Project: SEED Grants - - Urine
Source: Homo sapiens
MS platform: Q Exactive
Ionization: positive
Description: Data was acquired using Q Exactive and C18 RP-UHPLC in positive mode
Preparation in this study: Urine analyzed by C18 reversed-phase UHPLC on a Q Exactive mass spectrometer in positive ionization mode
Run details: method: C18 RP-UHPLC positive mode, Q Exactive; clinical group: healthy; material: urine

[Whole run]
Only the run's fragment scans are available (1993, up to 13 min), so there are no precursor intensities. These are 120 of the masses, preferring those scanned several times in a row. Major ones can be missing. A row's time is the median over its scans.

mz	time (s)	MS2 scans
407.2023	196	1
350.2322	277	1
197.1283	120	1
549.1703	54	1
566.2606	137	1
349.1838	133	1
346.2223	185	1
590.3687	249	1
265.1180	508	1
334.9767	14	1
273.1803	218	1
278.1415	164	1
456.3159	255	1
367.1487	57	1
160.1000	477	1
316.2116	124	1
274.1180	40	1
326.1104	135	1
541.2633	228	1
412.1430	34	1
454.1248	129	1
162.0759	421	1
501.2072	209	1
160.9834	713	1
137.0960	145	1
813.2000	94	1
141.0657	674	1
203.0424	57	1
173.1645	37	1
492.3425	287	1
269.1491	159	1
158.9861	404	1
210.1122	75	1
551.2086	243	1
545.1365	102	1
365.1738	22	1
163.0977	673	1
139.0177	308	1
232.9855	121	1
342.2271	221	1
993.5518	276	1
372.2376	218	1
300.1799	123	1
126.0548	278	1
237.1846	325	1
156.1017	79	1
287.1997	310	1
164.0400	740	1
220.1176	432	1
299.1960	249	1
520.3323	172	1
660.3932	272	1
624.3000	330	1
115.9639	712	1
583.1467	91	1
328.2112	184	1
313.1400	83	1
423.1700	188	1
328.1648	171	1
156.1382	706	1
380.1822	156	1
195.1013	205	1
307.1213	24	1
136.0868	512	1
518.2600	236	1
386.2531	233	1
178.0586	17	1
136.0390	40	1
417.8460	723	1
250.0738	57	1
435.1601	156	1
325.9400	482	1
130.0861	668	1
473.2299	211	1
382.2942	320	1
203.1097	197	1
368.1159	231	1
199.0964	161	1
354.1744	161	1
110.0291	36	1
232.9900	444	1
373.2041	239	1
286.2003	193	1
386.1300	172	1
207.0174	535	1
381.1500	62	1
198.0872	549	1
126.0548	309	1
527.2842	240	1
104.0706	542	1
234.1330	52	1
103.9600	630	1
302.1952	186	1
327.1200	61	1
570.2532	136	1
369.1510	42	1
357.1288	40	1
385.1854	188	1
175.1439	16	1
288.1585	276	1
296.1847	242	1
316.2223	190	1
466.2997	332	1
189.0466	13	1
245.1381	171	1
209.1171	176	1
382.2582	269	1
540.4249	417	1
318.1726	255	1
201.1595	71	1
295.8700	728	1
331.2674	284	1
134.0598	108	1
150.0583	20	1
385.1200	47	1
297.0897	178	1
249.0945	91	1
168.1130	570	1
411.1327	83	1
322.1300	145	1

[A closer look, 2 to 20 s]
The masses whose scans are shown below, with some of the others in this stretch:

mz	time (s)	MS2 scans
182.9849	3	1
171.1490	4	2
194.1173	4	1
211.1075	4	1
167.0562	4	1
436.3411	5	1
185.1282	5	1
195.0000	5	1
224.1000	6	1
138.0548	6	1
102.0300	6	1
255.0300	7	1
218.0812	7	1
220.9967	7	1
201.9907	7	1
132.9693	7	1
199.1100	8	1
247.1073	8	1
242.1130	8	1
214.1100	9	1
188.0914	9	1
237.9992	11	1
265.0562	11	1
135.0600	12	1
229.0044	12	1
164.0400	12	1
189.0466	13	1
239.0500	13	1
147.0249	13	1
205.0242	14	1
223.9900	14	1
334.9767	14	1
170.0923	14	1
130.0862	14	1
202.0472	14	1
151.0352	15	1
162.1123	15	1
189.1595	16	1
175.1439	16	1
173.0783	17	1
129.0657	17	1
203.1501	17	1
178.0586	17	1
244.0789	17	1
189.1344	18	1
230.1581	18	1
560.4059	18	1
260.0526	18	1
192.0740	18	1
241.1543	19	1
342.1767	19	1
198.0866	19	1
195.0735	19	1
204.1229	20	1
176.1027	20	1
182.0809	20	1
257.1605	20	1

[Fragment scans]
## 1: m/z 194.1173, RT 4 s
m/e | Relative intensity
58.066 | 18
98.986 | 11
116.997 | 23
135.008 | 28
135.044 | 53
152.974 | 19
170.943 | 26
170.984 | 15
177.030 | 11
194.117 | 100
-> Composition C11H16NO2+; not identified further.

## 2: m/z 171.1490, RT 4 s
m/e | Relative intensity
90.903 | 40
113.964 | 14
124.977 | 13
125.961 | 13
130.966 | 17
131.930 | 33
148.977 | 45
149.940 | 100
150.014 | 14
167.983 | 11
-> Best ion formula, uncertain: C9H19N2O+. A better scan would help confirm this. Some main peaks are unassigned, so the spectrum may be mixed.

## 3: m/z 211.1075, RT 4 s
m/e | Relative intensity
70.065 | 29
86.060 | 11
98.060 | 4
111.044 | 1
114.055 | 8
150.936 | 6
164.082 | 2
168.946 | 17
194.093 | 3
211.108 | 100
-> Tentatively Cyclic-Pro-hyp, O=C1C2CC(O)CN2C(=O)C2CCCN12 or a related isomer (C10H14N2O3, [M+H]+). Likely class: Carboxylic acids and derivatives.
Annotated peaks:
  211.108 C10H15N2O3+ precursor
  114.055 C5H8NO2+ (loss of C5H7NO)
  111.044 C6H7O2+
  98.060 C5H8NO+
  86.060 C4H8NO+
  70.065 C4H8N+

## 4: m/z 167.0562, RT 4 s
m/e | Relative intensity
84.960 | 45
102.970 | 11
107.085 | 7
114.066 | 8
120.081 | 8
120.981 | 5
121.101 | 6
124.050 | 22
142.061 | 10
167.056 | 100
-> Likely formula C6H6N4O2 ([M+H]+, ion C6H7N4O2+).

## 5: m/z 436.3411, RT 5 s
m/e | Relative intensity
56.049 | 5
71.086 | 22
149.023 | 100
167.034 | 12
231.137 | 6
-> Likely formula C26H42O4 ([M+NH4]+, ion C26H46NO4+). Likely class: Benzene and substituted derivatives.
Structure candidates for C26H42O4 [M+NH4]+, most likely first:
  0.11 Dinonyl phthalate, CCCCCCCCCOC(=O)c1ccccc1C(=O)OCCCCCCCCC
  0.05 Octyl decyl phthalate, CCCCCCCCCCOC(=O)c1ccccc1C(=O)OCCCCCCCC
  0.04 1-O-heptyl 2-O-undecyl benzene-1,2-dicarboxylate, CCCCCCCCCCCOC(=O)c1ccccc1C(=O)OCCCCCCC
  0.03 bis(2-ethylheptyl) benzene-1,2-dicarboxylate, CCCCCC(CC)COC(=O)c1ccccc1C(=O)OCC(CC)CCCCC
  0.77 none of these
Annotated peaks:
  231.137 C15H19O2+
  167.034 C8H7O4+
  149.023 C8H5O3+
  71.086 C5H11+

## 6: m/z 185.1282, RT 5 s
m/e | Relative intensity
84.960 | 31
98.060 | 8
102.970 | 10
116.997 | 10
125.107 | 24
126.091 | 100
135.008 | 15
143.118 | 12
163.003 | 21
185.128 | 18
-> Likely formula C9H16N2O2 ([M+H]+, ion C9H17N2O2+).
Structure candidates for C9H16N2O2 [M+H]+, most likely first:
  0.46 N-[3-(2-oxopyrrolidin-1-yl)propyl]acetamide, CC(=O)NCCCN1CCCC1=O
  0.54 none of these
Annotated peaks:
  185.128 C9H17N2O2+ precursor
  143.118 C7H15N2O+ (loss of C2H2O)
  126.091 C7H12NO+ (loss of C2H5NO)
  125.107 C7H13N2+ (loss of C2H4O2)
  98.060 C5H8NO+ (loss of C4H9NO)

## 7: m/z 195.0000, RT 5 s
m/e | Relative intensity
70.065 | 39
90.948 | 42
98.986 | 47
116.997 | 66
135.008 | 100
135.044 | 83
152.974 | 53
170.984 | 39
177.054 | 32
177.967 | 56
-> Probably not a sample metabolite as such: calcium adduct ion, CaC4H11O4S+.

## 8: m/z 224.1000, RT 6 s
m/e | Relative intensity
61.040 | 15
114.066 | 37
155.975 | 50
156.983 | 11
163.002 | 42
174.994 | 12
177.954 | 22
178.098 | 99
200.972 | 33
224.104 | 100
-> Low-mass fragments fit 114.066 C4H8N3O+. No formula scored well. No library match.

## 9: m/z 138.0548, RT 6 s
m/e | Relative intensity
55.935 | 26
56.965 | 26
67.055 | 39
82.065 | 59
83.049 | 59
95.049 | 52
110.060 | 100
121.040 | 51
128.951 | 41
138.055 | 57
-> Best ion formula, uncertain: C7H8NO2+.
Annotated peaks:
  138.055 C7H8NO2+ precursor
  110.060 C6H8NO+ (loss of CO)
  95.049 C6H7O+ (loss of HNCO)
  83.049 C5H7O+ (loss of C2HNO)
  82.065 C5H8N+ (loss of C2O2)
  67.055 C5H7+ (loss of C2HNO2)

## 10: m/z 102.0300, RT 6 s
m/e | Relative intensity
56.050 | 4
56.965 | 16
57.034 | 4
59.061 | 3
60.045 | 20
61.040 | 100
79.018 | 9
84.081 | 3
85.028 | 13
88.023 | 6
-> Low-mass fragments fit 85.028 C4H5O2+. No formula scored well. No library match.

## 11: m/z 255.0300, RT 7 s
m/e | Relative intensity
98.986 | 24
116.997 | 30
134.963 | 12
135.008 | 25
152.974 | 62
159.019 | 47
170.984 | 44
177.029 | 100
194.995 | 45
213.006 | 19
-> Reads as inorganic or metal-containing ion. A better scan would help confirm this.

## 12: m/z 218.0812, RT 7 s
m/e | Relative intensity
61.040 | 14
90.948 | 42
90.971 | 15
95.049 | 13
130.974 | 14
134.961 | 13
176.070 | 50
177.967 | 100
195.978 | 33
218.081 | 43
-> Best ion formula, uncertain: C12H12NO3+. Some main peaks are unassigned, so the spectrum may be mixed.

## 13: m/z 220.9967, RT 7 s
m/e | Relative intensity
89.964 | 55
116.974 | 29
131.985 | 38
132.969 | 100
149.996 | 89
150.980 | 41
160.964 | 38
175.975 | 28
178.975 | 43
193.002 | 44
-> Reads as inorganic or metal-containing ion.

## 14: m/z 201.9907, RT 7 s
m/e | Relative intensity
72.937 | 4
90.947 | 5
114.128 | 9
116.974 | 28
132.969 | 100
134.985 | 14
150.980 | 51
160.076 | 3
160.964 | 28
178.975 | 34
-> Reads as inorganic or metal-containing ion.

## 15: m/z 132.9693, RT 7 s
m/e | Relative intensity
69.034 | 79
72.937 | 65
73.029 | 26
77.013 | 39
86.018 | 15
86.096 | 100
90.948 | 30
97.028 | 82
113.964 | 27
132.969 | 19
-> No formula scored well. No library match.

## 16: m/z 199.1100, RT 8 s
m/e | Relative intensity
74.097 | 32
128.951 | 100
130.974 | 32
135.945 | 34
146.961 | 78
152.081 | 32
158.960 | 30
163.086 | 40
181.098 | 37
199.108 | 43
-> Low-mass fragments fit 74.097 C4H12N+. No formula scored well. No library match.

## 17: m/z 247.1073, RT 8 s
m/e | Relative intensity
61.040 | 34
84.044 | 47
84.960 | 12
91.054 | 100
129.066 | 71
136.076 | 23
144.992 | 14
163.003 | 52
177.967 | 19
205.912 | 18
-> [M+H]+ of C13H14N2O3; probably Antineoplaston A10, O=C1CCC(NC(=O)Cc2ccccc2)C(=O)N1 or a near isomer.
Structure candidates for C13H14N2O3 [M+H]+, most likely first:
  0.48 Antineoplaston A10, O=C1CCC(NC(=O)Cc2ccccc2)C(=O)N1
  0.04 O=C1CCC(NC(=O)C2=CC=CCC=C2)C(=O)N1
  0.48 none of these
Annotated peaks:
  136.076 C8H10NO+
  129.066 C5H9N2O2+
  91.054 C7H7+
  84.044 C4H6NO+

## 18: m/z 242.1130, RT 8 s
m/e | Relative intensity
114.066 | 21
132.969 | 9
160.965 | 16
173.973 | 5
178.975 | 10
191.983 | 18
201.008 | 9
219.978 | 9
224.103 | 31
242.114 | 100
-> Mass differences fit H2O to 224.103. Low-mass fragments fit 114.066 C4H8N3O+. No formula scored well. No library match.

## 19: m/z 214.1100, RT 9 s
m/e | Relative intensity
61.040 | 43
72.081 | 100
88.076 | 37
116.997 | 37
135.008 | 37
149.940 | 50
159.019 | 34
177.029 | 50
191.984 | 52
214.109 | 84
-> Low-mass fragments fit 72.081 C4H10N+. No formula scored well. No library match.

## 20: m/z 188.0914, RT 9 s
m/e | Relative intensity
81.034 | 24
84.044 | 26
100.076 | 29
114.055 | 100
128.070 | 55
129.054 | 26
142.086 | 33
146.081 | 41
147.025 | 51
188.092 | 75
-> Likely formula C8H13NO4 ([M+H]+, ion C8H14NO4+).
Annotated peaks:
  188.092 C8H14NO4+ precursor
  146.081 C6H12NO3+ (loss of C2H2O)
  142.086 C7H12NO2+ (loss of CH2O2)
  129.054 C6H9O3+ (loss of C2H5NO)
  128.070 C6H10NO2+ (loss of C2H4O2)
  114.055 C5H8NO2+ (loss of C3H6O2)
  100.076 C5H10NO+ (loss of C3H4O3)
  84.044 C4H6NO+
  81.034 C5H5O+

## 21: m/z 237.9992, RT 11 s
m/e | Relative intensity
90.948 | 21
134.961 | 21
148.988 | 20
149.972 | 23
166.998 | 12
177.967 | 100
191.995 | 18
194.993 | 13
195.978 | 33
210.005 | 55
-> Reads as inorganic or metal-containing ion.

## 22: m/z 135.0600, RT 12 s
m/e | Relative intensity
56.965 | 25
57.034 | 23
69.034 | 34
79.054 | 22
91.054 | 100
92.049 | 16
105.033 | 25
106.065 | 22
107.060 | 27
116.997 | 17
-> Low-mass fragments fit 57.034 C3H5O+. No formula scored well. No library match.

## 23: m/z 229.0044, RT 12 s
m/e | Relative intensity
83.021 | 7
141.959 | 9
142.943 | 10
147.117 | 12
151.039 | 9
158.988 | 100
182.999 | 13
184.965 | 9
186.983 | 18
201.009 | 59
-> Mass differences fit CO to 201.009, CH2O2 to 182.999. No formula scored well. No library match.

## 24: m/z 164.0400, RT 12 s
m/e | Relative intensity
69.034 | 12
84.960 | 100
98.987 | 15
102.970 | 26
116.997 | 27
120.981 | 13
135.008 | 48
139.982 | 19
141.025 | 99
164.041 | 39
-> No formula scored well. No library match.

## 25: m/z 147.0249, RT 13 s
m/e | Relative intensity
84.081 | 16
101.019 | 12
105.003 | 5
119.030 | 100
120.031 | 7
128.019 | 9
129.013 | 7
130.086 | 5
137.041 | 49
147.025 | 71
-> Probably not a sample metabolite as such: magnesium adduct ion, MgC2H7N2O4+.

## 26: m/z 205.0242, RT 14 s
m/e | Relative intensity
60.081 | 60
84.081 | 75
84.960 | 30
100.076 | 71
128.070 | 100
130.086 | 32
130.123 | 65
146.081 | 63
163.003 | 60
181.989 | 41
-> Probably not a sample metabolite as such: calcium adduct ion, CaC3H9N4O4+. A better scan would help confirm this.

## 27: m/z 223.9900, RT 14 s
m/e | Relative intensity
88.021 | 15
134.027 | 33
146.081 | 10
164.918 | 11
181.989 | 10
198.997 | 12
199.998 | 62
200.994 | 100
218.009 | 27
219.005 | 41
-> Mass differences fit C3H9N to 164.918. No formula scored well. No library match.

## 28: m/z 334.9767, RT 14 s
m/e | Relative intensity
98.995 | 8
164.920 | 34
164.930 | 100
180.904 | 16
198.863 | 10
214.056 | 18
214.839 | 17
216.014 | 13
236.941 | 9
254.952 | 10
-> Reads as inorganic or metal-containing ion.

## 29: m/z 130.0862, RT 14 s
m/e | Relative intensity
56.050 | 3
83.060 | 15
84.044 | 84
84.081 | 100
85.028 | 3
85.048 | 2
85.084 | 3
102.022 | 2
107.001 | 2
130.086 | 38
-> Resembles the [M+H]+ spectrum of Glutamic acid gamma methyl ester (COC(=O)CCC(N)C(=O)O, m/z 162.0761); the precursor differs by -O2. Ion C6H12NO2+, neutral C6H11NO2. The formula is firmer than the structure.
Annotated peaks:
  130.086 C6H12NO2+ precursor
  85.028 C4H5O2+ (loss of C2H7N)
  84.081 C5H10N+ (loss of CH2O2)
  84.044 C4H6NO+ (loss of C2H6O)
  56.050 C3H6N+ (loss of C3H6O2)

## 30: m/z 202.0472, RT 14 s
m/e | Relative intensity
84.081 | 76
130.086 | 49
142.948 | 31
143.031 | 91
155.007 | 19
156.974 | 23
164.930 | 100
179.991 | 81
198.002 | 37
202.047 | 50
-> Best ion formula, uncertain: C9H9NNaO3+. This ion alone may not settle the call. Some main peaks are unassigned, so the spectrum may be mixed.

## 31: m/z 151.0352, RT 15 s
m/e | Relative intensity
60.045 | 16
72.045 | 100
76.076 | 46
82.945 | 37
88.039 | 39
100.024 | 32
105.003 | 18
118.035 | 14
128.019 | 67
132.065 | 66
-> Probably not a sample metabolite as such: magnesium adduct ion, MgC5H7N2O2+. A better scan would help confirm this.

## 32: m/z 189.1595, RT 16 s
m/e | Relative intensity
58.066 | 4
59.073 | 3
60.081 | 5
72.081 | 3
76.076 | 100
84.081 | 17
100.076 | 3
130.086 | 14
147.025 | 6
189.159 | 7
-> Composition C9H21N2O2+; not identified further.
Annotated peaks:
  189.159 C9H21N2O2+ precursor
  130.086 C6H12NO2+ (loss of C3H9N)
  84.081 C5H10N+
  76.076 C3H10NO+
  60.081 C3H10N+

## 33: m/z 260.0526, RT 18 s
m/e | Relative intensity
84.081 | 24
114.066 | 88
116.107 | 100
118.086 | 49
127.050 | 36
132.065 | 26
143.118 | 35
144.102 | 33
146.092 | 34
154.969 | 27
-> Low-mass fragments fit 132.065 C5H10NO3+, 127.050 C5H7N2O2+, 118.086 C5H12NO2+, 114.066 C4H8N3O+. No formula scored well. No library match.

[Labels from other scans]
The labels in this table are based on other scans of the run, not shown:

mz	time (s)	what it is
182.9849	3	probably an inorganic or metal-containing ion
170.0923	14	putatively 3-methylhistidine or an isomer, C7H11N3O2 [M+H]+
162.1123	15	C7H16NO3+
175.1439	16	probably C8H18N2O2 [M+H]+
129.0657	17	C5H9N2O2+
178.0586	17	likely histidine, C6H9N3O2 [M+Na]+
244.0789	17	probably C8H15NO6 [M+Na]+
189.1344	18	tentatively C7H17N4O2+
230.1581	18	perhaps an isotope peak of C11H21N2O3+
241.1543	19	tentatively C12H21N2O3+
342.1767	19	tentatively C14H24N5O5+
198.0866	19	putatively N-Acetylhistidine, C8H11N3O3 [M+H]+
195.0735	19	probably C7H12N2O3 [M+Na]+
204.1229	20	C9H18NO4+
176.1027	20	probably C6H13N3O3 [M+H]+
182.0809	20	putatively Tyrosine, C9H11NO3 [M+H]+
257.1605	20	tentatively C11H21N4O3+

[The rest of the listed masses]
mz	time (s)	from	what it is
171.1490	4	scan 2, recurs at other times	tentatively C9H19N2O+ (the spectrum may be mixed) (perhaps background, or a peak's tail)
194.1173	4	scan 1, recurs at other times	probably C11H16NO2+ (perhaps background, or a peak's tail)
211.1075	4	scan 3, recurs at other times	tentatively Cyclic-Pro-hyp or an isomer, C10H14N2O3 [M+H]+ (perhaps background, or a peak's tail)
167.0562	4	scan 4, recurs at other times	probably C6H6N4O2 [M+H]+ (perhaps background, or a peak's tail)
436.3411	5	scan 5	probably C26H42O4 [M+NH4]+
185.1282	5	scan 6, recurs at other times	probably C9H16N2O2 [M+H]+ (perhaps background, or a peak's tail)
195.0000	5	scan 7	probably a calcium adduct ion
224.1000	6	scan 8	no label
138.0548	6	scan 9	tentatively C7H8NO2+
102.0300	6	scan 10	no label
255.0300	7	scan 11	probably an inorganic or metal-containing ion
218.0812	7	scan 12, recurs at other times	tentatively C12H12NO3+ (the spectrum may be mixed) (perhaps background, or a peak's tail)
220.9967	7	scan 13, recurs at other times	probably an inorganic or metal-containing ion (perhaps background, or a peak's tail)
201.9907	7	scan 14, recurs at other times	probably an inorganic or metal-containing ion (perhaps background, or a peak's tail)
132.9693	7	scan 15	no label
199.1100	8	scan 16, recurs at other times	no label (perhaps background, or a peak's tail)
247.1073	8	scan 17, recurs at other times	likely Antineoplaston A10 or an isomer, C13H14N2O3 [M+H]+ (perhaps background, or a peak's tail)
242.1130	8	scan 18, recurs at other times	no label (perhaps background, or a peak's tail)
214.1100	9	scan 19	no label
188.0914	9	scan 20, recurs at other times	probably C8H13NO4 [M+H]+ (perhaps background, or a peak's tail)
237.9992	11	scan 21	probably an inorganic or metal-containing ion
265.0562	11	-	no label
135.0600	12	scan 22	no label
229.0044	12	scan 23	no label
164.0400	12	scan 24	no label
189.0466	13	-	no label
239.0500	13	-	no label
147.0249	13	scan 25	probably a magnesium adduct ion
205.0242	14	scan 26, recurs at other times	probably a calcium adduct ion (perhaps background, or a peak's tail)
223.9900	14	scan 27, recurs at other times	no label (perhaps background, or a peak's tail)
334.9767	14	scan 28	probably an inorganic or metal-containing ion
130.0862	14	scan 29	probably C6H11NO2 [M+H]+
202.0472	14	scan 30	tentatively C9H9NNaO3+ (the spectrum may be mixed)
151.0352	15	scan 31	probably a magnesium adduct ion
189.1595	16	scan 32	C9H21N2O2+
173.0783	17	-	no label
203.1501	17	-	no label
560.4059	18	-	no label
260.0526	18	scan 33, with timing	probably [M+K]+ of the molecule that gives 244.0789 (C8H15NO6)
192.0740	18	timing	probably [M+Na]+ of the molecule that gives 170.0923 (putatively 3-methylhistidine or an isomer)

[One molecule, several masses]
- At 14 s, 2 masses probably come from one molecule, putatively 3-methylhistidine or an isomer (C7H11N3O2): 170.0923 [M+H]+ and 192.0740 [M+Na]+.
- At 17 s, 2 masses probably come from one molecule, C8H15NO6: 244.0789 [M+Na]+ and 260.0526 [M+K]+.